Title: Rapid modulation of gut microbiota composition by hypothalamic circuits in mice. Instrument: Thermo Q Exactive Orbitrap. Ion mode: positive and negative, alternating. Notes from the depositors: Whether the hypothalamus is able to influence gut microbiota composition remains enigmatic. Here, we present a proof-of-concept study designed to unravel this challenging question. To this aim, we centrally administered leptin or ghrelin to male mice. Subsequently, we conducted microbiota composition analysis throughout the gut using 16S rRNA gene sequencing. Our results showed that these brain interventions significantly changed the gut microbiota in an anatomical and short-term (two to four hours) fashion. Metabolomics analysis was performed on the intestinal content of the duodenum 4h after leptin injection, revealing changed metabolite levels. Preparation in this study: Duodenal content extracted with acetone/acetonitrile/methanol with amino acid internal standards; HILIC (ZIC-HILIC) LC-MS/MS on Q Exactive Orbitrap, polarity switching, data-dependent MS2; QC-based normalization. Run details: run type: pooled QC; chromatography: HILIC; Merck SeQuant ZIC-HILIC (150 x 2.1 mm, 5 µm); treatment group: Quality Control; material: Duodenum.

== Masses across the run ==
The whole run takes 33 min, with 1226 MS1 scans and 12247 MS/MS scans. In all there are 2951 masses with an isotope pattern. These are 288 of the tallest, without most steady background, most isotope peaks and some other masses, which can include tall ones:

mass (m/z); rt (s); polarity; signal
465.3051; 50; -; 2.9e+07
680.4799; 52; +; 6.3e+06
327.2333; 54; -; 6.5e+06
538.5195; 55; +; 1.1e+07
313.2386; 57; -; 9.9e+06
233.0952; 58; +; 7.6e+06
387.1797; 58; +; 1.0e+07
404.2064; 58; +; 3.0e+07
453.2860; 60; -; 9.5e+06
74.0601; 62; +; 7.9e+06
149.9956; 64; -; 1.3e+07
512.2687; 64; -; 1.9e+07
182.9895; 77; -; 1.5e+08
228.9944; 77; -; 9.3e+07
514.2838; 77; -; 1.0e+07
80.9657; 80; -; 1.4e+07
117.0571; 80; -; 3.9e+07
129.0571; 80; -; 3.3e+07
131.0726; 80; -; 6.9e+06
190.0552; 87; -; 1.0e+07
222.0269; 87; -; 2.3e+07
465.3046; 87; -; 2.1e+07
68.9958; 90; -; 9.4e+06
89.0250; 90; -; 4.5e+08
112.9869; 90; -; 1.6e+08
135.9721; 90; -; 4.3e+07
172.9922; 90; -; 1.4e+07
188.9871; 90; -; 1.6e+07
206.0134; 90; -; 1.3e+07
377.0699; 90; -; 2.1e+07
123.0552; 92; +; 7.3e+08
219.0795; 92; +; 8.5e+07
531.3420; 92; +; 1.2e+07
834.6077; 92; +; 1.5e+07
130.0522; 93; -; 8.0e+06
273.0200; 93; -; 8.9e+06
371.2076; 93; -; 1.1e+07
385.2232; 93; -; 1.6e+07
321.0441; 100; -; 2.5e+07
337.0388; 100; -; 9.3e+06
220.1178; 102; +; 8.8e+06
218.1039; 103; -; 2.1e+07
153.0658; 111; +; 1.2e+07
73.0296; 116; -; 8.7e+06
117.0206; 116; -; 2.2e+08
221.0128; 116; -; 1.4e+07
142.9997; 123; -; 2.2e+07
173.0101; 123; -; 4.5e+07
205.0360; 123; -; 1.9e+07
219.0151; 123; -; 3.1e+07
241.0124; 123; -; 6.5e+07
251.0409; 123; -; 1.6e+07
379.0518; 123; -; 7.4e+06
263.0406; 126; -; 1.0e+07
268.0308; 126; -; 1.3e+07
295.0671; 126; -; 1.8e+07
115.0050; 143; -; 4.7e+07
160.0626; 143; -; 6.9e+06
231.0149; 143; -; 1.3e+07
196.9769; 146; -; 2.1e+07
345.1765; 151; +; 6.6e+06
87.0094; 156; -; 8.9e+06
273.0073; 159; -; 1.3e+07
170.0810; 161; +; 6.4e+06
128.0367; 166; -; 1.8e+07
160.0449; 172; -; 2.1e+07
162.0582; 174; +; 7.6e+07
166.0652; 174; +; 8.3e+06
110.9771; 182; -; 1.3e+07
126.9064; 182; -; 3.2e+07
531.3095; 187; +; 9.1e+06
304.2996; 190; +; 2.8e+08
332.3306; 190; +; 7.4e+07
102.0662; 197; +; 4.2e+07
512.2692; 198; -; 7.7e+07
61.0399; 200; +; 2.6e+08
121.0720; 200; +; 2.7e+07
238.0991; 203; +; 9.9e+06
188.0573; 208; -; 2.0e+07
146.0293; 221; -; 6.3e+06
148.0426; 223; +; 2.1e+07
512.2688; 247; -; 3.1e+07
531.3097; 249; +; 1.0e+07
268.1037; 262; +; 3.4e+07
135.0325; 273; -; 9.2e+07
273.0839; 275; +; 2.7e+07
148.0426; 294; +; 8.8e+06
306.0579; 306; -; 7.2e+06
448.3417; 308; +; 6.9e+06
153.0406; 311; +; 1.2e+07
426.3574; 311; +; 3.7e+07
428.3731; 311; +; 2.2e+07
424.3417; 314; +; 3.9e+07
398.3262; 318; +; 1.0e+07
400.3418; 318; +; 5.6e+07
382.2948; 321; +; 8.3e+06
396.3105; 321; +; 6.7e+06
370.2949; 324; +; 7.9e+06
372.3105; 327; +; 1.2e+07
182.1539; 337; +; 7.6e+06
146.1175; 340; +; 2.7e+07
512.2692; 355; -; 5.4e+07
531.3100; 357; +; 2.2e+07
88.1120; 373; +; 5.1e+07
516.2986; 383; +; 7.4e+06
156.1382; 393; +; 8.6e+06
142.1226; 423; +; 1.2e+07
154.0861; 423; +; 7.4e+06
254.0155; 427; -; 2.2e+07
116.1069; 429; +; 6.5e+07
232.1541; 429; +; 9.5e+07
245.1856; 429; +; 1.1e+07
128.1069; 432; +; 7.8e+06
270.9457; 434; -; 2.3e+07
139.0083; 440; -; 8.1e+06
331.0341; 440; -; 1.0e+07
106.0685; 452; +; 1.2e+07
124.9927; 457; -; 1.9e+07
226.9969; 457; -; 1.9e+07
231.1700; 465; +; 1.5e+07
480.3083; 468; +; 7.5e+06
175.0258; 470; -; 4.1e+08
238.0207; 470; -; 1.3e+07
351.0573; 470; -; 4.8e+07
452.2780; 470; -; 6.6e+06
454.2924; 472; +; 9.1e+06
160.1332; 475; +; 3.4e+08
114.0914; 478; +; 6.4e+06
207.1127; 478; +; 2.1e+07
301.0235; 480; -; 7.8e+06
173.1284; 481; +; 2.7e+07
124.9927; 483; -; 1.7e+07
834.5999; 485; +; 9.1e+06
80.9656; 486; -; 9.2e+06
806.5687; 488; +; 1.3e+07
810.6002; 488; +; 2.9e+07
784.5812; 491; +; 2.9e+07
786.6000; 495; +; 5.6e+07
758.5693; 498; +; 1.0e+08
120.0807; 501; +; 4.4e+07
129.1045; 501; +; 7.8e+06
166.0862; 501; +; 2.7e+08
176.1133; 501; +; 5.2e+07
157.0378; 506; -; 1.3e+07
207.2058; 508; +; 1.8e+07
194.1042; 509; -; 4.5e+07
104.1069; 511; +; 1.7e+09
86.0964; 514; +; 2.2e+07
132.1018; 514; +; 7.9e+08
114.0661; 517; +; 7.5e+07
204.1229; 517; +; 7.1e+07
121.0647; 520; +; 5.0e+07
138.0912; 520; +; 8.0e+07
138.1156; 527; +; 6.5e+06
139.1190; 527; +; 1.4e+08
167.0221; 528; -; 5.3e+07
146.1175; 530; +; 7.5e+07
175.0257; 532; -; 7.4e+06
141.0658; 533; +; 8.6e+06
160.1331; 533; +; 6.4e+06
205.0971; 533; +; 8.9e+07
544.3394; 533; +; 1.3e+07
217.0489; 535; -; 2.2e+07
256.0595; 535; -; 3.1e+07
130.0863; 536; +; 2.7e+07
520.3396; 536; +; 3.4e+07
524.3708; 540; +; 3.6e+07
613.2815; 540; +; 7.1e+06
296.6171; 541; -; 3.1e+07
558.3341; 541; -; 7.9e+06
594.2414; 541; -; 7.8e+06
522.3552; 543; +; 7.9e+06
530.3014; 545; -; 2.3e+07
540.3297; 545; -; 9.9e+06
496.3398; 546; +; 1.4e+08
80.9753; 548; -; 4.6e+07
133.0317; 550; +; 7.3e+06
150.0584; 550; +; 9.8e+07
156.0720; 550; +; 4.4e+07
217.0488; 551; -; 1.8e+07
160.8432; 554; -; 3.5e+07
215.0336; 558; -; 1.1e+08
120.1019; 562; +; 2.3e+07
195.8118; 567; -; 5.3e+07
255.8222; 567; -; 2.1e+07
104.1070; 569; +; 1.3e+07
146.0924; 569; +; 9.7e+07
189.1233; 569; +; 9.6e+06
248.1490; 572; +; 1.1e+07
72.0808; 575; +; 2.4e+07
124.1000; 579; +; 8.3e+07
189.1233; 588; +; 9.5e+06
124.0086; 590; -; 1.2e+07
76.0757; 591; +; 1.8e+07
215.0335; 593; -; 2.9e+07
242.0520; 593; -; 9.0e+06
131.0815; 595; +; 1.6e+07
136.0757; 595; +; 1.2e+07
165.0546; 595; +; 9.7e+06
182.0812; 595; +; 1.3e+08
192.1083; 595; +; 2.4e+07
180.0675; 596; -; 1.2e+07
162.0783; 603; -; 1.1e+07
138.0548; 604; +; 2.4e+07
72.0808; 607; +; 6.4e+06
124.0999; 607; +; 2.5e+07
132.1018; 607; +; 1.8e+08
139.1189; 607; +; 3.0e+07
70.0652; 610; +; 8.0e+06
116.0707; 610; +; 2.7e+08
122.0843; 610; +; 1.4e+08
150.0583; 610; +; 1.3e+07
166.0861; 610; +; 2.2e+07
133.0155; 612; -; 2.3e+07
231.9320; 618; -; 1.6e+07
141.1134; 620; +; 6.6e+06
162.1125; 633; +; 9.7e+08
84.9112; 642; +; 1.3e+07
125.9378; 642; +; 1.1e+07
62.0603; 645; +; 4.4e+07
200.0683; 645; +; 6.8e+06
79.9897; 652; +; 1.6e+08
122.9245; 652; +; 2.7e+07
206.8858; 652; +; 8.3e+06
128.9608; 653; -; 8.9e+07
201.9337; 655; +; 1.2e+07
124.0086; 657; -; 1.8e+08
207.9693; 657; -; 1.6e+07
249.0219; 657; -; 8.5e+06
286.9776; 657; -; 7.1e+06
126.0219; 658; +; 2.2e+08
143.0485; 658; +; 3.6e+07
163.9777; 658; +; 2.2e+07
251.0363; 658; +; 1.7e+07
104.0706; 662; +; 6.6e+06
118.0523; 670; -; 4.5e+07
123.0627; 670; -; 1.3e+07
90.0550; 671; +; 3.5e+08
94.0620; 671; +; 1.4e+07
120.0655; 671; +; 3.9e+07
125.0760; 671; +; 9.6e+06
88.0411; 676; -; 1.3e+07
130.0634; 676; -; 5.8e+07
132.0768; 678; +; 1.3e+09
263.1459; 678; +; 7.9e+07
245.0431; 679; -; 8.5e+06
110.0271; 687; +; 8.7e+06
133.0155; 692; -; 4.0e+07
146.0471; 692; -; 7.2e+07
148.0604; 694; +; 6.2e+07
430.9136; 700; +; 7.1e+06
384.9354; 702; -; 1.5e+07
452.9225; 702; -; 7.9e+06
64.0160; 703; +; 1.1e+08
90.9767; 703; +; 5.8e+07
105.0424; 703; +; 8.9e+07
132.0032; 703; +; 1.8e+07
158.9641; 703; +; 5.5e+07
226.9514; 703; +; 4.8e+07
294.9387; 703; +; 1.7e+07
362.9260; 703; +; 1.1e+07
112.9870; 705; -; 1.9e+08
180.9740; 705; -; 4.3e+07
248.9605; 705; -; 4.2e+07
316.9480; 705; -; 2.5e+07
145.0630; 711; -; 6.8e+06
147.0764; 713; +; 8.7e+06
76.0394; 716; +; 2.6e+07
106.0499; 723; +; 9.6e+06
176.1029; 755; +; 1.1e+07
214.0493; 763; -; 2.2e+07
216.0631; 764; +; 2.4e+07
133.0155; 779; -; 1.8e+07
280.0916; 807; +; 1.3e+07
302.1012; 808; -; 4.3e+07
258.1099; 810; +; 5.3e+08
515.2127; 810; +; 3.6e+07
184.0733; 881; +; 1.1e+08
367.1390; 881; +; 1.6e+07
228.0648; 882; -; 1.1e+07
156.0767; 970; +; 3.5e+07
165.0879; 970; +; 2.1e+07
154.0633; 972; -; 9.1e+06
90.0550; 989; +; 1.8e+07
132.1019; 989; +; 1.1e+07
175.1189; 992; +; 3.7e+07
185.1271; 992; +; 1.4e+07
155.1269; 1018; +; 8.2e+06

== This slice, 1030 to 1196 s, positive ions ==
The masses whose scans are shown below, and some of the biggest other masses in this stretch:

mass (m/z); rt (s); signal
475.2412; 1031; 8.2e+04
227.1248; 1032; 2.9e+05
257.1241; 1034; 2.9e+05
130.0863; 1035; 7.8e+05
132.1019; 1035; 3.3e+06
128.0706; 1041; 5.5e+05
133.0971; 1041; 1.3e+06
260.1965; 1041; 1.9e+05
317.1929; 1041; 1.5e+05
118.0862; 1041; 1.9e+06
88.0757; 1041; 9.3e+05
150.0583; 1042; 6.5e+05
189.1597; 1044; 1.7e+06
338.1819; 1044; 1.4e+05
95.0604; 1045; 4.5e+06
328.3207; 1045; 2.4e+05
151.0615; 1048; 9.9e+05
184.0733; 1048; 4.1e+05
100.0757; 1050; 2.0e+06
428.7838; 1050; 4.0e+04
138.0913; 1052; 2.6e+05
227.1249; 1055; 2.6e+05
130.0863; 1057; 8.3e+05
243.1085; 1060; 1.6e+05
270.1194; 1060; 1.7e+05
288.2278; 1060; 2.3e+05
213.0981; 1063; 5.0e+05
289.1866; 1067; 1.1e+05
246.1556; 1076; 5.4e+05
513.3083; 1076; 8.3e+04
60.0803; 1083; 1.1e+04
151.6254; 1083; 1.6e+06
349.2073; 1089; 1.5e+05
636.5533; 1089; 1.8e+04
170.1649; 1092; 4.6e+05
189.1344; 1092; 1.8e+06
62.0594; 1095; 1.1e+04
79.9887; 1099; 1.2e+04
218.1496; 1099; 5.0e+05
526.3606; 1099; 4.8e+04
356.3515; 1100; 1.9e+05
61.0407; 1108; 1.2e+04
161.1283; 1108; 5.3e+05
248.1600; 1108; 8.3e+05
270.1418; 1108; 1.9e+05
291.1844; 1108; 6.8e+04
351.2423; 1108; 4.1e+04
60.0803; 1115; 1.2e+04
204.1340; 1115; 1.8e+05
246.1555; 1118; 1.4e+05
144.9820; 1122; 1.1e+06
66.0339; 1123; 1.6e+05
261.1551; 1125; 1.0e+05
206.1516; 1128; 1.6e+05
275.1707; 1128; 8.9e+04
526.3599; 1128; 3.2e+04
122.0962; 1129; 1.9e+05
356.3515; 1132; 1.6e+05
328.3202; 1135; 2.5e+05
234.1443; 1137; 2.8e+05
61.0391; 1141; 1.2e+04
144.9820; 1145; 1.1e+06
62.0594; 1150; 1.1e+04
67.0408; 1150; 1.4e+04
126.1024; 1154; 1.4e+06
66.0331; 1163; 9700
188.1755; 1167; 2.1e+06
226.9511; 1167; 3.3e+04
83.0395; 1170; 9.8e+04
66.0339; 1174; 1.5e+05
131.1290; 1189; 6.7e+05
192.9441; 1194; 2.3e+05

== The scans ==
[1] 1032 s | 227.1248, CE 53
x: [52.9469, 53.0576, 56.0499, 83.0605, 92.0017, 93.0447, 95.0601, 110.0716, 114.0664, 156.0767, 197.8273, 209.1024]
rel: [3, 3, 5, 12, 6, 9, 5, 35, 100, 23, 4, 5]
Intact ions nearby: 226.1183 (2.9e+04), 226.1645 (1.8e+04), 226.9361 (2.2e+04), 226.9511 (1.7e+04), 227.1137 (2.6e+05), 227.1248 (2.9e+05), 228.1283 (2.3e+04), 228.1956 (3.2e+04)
Ion formula C8H15N6O2+; adduct and structure open.
Assigned peaks: 156.0767 C6H10N3O2+; 114.0664 C4H8N3O+; 110.0716 C5H8N3+; 95.0601 C5H7N2+; 93.0447 C5H5N2+; 83.0605 C4H7N2+; 56.0499 C3H6N+

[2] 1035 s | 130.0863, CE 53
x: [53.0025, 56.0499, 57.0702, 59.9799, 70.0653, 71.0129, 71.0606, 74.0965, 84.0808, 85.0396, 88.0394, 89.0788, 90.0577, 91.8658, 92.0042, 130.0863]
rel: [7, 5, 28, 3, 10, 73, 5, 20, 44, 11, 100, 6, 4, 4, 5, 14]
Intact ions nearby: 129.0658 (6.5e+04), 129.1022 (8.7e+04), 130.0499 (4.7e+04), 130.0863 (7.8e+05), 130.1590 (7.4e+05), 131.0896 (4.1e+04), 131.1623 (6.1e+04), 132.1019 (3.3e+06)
C6H12NO2+; most likely C6H11NO2 as [M+H]+. No structure assigned.
Assigned peaks: 130.0863 precursor; 88.0394 C3H6NO2+; 84.0808 C5H10N+; 74.0965 C4H12N+; 71.0129 C3H3O2+; 70.0653 C4H8N+; 57.0702 C4H9+; 56.0499 C3H6N+; 53.0025 C3HO+
Ranked candidates for C6H11NO2 [M+H]+: Pipecolic acid, O=C(O)C1CCCCN1, p=0.33; 2-iminohexanoic acid, CCCCC(=N)C(=O)O, p=0.04; other, p=0.63

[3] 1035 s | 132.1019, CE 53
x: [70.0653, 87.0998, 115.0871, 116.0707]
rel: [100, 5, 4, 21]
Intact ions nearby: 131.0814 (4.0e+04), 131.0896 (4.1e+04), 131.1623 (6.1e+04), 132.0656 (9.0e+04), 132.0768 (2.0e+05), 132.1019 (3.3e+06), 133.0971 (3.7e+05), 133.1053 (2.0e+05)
C6H14NO2+; most likely C6H13NO2 as [M+H]+. No structure assigned.
Assigned peaks: 116.0707 C5H10NO2+; 70.0653 C4H8N+
Ranked candidates for C6H13NO2 [M+H]+: Leucine, CC(C)CC(N)C(=O)O, p=0.19; other, p=0.81

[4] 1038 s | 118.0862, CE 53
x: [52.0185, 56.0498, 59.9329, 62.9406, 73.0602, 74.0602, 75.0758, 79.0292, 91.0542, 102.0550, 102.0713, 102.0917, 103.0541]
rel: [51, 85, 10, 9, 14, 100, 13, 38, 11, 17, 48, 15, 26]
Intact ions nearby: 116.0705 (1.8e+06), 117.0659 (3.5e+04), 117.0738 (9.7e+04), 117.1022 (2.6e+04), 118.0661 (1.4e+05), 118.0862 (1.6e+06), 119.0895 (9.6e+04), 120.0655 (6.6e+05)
Ion formula C5H12NO2+; adduct and structure open.
Assigned peaks: 102.0550 C4H8NO2+; 74.0602 C3H8NO+; 56.0498 C3H6N+; 52.0185 C3H2N+

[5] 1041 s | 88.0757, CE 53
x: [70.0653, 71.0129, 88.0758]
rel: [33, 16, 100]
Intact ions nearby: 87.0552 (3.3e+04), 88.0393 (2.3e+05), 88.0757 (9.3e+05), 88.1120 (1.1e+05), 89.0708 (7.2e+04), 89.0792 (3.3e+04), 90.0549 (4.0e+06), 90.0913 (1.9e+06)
C4H10NO+; most likely C4H9NO as [M+H]+. No structure assigned.
Assigned peaks: 88.0758 precursor; 70.0653 C4H8N+
Ranked candidates for C4H9NO [M+H]+: 2-(1-Aziridinyl)ethanol, OCCN1CC1, p=0.15; pyrrolidin-3-ol, OC1CCNC1, p=0.06; Morpholine, C1COCCN1, p=0.06; 3-aminobutan-2-one, CC(=O)C(C)N, p=0.04; other, p=0.69

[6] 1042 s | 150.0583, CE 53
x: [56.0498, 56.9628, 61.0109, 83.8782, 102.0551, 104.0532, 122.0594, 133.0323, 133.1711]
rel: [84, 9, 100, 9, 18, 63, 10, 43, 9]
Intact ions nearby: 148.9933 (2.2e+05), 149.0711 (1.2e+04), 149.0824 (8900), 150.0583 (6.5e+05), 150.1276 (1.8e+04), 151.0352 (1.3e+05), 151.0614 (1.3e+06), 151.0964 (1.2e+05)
Methionine, C5H11NO2S, [M+H]+, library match (level 2). SMILES CSCCC(N)C(=O)O.
Assigned peaks: 133.0323 C5H9O2S+; 104.0532 C4H10NS+; 102.0551 C4H8NO2+; 61.0109 C2H5S+; 56.0498 C3H6N+

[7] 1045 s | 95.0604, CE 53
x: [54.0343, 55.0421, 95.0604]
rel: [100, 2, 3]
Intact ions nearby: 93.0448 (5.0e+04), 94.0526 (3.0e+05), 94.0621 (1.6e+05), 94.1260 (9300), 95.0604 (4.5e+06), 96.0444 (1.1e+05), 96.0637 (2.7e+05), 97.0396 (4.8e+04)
Ion formula C5H7N2+; adduct and structure open.
Assigned peaks: 95.0604 precursor; 54.0343 C3H4N+

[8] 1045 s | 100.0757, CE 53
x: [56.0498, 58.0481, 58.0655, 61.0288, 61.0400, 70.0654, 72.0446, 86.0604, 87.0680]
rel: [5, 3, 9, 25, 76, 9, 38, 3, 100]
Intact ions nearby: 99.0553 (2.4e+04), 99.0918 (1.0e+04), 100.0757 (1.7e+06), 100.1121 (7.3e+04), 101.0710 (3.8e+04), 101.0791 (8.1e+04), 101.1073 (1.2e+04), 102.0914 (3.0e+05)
Ion formula C5H10NO+; adduct and structure open.
Assigned peaks: 72.0446 C3H6NO+; 70.0654 C4H8N+; 58.0655 C3H8N+; 56.0498 C3H6N+

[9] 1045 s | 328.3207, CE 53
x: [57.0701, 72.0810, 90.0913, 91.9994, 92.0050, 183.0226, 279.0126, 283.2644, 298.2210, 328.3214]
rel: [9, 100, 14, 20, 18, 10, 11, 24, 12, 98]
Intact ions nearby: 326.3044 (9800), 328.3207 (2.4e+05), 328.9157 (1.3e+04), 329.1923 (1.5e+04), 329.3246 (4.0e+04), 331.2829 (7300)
C20H42NO2+; most likely C20H41NO2 as [M+H]+. No structure assigned.
Assigned peaks: 328.3214 precursor; 90.0913 C4H12NO+; 72.0810 C4H10N+; 57.0701 C4H9+
Ranked candidates for C20H41NO2 [M+H]+: 2-(dimethylamino)ethyl hexadecanoate, CCCCCCCCCCCCCCCC(=O)OCCN(C)C, p=0.16; 1-(dimethylamino)ethyl hexadecanoate, CCCCCCCCCCCCCCCC(=O)OC(C)N(C)C, p=0.09; other, p=0.75

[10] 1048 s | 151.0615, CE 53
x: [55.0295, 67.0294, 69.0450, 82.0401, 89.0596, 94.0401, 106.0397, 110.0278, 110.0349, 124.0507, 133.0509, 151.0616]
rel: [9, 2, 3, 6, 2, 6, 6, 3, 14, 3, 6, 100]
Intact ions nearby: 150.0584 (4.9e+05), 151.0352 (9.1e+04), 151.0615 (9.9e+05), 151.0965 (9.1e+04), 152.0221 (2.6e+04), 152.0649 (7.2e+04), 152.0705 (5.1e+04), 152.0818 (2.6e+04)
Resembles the [M+H]+ spectrum of Hypoxanthine (O=c1[nH]cnc2[nH]cnc12, m/z 137.0458); the precursor differs by +CH2. 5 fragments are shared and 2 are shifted. That gives C6H6N4O ([M+H]+). The formula is firmer than the structure.
Assigned peaks: 151.0616 precursor; 133.0509 C6H5N4+; 124.0507 C5H6N3O+; 110.0349 C4H4N3O+; 106.0397 C5H4N3+; 94.0401 C4H4N3+; 82.0401 C3H4N3+; 69.0450 C3H5N2+; 67.0294 C3H3N2+; 55.0295 C2H3N2+

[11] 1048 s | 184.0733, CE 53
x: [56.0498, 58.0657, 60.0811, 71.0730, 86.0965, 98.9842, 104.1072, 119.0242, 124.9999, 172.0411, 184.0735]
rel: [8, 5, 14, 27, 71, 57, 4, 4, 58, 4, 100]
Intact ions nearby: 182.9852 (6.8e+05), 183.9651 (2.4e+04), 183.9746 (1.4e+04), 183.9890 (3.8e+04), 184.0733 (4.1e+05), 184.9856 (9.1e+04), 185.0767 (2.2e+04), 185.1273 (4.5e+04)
Ion formula C5H15NO4P+; adduct and structure open.
Assigned peaks: 184.0735 precursor; 124.9999 C2H6O4P+; 104.1072 C5H14NO+; 98.9842 H4O4P+; 86.0965 C5H12N+; 60.0811 C3H10N+; 58.0657 C3H8N+; 56.0498 C3H6N+

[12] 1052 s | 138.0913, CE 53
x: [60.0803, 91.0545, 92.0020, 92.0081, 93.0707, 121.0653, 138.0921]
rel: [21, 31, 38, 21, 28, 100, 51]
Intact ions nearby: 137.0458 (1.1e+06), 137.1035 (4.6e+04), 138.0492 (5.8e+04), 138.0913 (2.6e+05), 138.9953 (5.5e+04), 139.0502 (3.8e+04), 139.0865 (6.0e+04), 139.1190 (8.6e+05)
Ion formula C8H12NO+; adduct and structure open.
Assigned peaks: 138.0921 precursor; 121.0653 C8H9O+; 93.0707 C7H9+; 91.0545 C7H7+

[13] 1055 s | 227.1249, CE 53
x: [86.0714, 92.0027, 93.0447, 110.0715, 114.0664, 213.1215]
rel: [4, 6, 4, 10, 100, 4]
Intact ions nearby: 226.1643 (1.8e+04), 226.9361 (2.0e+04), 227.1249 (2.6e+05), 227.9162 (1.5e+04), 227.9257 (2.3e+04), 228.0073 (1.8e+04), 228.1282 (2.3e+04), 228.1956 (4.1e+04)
Ion formula C8H15N6O2+; adduct and structure open.
Assigned peaks: 114.0664 C4H8N3O+; 110.0715 C5H8N3+; 93.0447 C5H5N2+; 86.0714 C3H8N3+

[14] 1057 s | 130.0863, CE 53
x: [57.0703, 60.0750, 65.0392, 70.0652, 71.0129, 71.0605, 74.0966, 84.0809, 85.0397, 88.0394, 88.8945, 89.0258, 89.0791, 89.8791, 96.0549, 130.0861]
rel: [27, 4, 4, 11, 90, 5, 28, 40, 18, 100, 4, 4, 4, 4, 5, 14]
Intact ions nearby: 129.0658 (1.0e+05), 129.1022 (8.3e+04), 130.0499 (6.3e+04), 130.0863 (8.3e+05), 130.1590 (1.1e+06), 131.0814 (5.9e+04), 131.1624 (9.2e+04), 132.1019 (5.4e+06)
C6H12NO2+; most likely C6H11NO2 as [M+H]+. No structure assigned.
Assigned peaks: 130.0861 precursor; 88.0394 C3H6NO2+; 84.0809 C5H10N+; 74.0966 C4H12N+; 71.0129 C3H3O2+; 70.0652 C4H8N+; 65.0392 C5H5+; 57.0703 C4H9+
Ranked candidates for C6H11NO2 [M+H]+: CC(C)NC(=O)C=CO (in silico), p=0.09; 3-propoxyprop-2-enamide, CCCOC=CC(N)=O, p=0.03; 3-hydroxy-N-propylprop-2-enamide, CCCNC(=O)C=CO, p=0.03; other, p=0.85

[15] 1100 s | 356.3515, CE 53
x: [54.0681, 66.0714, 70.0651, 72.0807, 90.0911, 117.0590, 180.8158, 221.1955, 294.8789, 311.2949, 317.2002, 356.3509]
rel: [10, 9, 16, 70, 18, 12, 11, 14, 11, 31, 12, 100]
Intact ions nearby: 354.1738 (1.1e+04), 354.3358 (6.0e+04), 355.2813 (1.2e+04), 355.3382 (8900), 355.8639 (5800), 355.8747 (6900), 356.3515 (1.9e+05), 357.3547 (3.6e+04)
Neutral losses: C2H7N to 311.2949. Small ions: 90.0911 C4H12NO+, 72.0807 C4H10N+, 70.0651 C4H8N+. Often a marker: 70.0651 (proline immonium); isomers are possible. Ranked ion formulas (unconfirmed): C22H46NO2+ 0.42.

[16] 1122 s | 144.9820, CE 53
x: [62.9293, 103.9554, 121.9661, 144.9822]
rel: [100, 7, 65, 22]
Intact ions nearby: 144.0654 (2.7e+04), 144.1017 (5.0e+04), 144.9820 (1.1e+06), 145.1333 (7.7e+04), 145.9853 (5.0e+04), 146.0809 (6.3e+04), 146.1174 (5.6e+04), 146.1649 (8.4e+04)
Likely inorganic or metal-containing ion.

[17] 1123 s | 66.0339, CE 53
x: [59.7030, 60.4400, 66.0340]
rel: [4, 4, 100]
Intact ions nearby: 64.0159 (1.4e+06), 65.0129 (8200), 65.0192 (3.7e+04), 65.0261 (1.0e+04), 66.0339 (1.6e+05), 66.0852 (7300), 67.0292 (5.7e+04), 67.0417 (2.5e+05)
Tentative composition C4H4N+. Another ion of the same compound would help confirm this.

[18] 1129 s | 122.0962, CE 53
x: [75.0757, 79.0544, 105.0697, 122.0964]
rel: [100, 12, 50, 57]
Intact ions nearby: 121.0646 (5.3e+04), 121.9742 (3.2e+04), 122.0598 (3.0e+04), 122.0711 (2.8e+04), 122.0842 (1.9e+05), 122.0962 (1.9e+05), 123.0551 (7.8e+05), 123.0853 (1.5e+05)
Ion formula C8H12N+; adduct and structure open. The spectrum may be mixed.

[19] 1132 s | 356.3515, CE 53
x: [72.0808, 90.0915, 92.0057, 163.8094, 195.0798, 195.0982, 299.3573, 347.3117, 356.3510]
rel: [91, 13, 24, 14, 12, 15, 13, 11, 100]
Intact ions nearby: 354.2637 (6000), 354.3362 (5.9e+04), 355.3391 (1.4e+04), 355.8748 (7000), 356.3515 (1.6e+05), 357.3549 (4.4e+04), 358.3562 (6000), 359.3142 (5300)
C22H46NO2+; most likely C22H45NO2 as [M+H]+. No structure assigned. A better scan would help confirm this.
Assigned peaks: 356.3510 precursor; 90.0915 C4H12NO+; 72.0808 C4H10N+
Ranked candidates for C22H45NO2 [M+H]+: 2-(dimethylamino)ethyl octadecanoate, CCCCCCCCCCCCCCCCCC(=O)OCCN(C)C, p=0.26; 1-(dimethylamino)ethyl octadecanoate, CCCCCCCCCCCCCCCCCC(=O)OC(C)N(C)C, p=0.04; other, p=0.70

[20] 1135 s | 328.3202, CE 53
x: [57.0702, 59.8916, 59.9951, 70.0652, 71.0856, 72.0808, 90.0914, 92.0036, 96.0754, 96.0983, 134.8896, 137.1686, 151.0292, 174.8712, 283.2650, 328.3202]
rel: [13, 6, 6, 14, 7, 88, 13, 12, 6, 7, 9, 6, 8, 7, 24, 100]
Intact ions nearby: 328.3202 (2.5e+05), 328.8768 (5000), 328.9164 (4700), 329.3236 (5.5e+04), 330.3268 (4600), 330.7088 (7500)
Small ions: 90.0914 C4H12NO+, 72.0808 C4H10N+, 71.0856 C5H11+, 70.0652 C4H8N+, 57.0702 C4H9+. Often a marker: 70.0652 (proline immonium); isomers are possible. Ranked ion formulas (unconfirmed): C20H42NO2+ 0.20.

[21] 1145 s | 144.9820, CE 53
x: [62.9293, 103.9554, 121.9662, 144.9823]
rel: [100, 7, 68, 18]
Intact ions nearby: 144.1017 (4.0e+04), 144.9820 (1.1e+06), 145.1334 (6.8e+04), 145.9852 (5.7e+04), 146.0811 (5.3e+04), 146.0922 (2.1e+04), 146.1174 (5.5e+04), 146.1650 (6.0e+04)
Likely inorganic or metal-containing ion.

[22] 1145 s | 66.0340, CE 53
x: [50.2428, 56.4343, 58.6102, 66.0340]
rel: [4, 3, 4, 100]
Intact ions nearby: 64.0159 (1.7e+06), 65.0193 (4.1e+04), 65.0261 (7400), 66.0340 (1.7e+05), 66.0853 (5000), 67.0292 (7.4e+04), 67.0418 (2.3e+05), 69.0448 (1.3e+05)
Tentative composition C4H4N+. Another ion of the same compound would help confirm this.

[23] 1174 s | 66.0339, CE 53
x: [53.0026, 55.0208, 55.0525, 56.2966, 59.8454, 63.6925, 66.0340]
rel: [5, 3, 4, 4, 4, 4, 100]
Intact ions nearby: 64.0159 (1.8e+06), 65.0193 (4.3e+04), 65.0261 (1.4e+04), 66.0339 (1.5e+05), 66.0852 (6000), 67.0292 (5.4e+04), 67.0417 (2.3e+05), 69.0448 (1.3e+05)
Tentative composition C4H4N+. Another ion of the same compound would help confirm this.

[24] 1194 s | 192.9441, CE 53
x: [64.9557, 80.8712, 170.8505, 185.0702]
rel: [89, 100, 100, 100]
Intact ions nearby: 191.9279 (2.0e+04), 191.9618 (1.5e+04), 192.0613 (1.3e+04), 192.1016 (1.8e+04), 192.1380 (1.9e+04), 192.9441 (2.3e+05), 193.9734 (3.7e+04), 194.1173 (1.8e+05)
Likely inorganic or metal-containing ion.

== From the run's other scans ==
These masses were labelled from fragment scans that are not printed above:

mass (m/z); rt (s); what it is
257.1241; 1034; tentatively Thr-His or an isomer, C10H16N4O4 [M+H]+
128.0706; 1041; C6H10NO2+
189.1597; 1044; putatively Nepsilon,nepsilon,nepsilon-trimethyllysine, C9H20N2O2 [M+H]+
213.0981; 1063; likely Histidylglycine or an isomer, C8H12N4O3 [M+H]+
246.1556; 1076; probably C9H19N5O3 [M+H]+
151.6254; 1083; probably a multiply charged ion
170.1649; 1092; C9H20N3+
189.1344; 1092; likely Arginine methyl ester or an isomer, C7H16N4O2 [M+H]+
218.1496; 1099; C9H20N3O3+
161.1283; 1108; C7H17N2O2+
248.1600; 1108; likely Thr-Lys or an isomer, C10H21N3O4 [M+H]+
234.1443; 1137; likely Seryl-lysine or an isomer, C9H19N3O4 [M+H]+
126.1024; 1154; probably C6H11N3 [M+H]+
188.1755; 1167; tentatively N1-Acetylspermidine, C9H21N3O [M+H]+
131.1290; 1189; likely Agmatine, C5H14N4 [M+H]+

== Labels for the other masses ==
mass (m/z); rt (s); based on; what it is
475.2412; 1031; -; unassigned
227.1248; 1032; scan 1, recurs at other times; C8H15N6O2+ (perhaps background, or a peak's tail)
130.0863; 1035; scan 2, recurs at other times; probably C6H11NO2 [M+H]+ (perhaps background, or a peak's tail)
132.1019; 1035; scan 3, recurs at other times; probably C6H13NO2 [M+H]+ (perhaps background, or a peak's tail)
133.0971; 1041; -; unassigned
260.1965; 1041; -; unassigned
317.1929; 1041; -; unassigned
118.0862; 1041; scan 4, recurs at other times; C5H12NO2+ (perhaps background, or a peak's tail)
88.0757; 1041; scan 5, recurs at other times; probably C4H9NO [M+H]+ (perhaps background, or a peak's tail)
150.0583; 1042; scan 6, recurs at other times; putatively Methionine, C5H11NO2S [M+H]+ (perhaps background, or a peak's tail)
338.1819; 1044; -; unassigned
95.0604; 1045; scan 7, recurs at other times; C5H7N2+ (perhaps background, or a peak's tail)
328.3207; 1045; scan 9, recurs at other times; probably C20H41NO2 [M+H]+ (perhaps background, or a peak's tail)
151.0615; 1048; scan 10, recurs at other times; probably C6H6N4O [M+H]+ (perhaps background, or a peak's tail)
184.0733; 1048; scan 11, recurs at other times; C5H15NO4P+ (perhaps background, or a peak's tail)
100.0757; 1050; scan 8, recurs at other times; C5H10NO+ (perhaps background, or a peak's tail)
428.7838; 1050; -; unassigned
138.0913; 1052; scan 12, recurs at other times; C8H12NO+ (perhaps background, or a peak's tail)
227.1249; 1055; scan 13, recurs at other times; C8H15N6O2+ (perhaps background, or a peak's tail)
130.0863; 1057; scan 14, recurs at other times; probably C6H11NO2 [M+H]+ (perhaps background, or a peak's tail)
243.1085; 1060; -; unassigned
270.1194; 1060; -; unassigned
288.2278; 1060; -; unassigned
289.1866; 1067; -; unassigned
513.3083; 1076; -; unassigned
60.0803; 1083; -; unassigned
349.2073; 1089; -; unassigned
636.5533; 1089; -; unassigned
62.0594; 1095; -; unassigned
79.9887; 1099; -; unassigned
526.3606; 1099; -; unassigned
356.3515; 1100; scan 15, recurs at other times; unassigned (perhaps background, or a peak's tail)
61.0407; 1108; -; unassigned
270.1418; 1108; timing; probably [M+Na]+ of the molecule that gives 248.1600 (likely Thr-Lys or an isomer)
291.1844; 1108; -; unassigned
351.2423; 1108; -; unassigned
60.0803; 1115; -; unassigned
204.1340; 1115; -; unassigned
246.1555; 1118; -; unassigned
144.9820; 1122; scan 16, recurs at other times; probably an inorganic or metal-containing ion (perhaps background, or a peak's tail)
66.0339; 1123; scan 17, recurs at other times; tentatively C4H4N+ (perhaps background, or a peak's tail)
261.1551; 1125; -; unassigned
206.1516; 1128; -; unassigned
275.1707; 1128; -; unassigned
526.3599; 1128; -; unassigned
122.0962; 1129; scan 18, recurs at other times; probably C8H12N+ (the spectrum may be mixed) (perhaps background, or a peak's tail)
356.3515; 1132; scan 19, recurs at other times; probably C22H45NO2 [M+H]+ (perhaps background, or a peak's tail)
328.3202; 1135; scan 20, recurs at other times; unassigned (perhaps background, or a peak's tail)
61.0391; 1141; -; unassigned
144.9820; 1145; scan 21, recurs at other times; probably an inorganic or metal-containing ion (perhaps background, or a peak's tail)
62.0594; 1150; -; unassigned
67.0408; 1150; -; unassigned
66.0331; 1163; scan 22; tentatively C4H4N+
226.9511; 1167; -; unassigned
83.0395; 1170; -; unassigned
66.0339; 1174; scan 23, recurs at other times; tentatively C4H4N+ (perhaps background, or a peak's tail)
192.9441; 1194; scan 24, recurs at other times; probably an inorganic or metal-containing ion (perhaps background, or a peak's tail)

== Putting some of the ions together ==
- At 1108 s, 2 masses probably come from one molecule, likely Thr-Lys or an isomer (C10H21N3O4): 248.1600 [M+H]+ and 270.1418 [M+Na]+.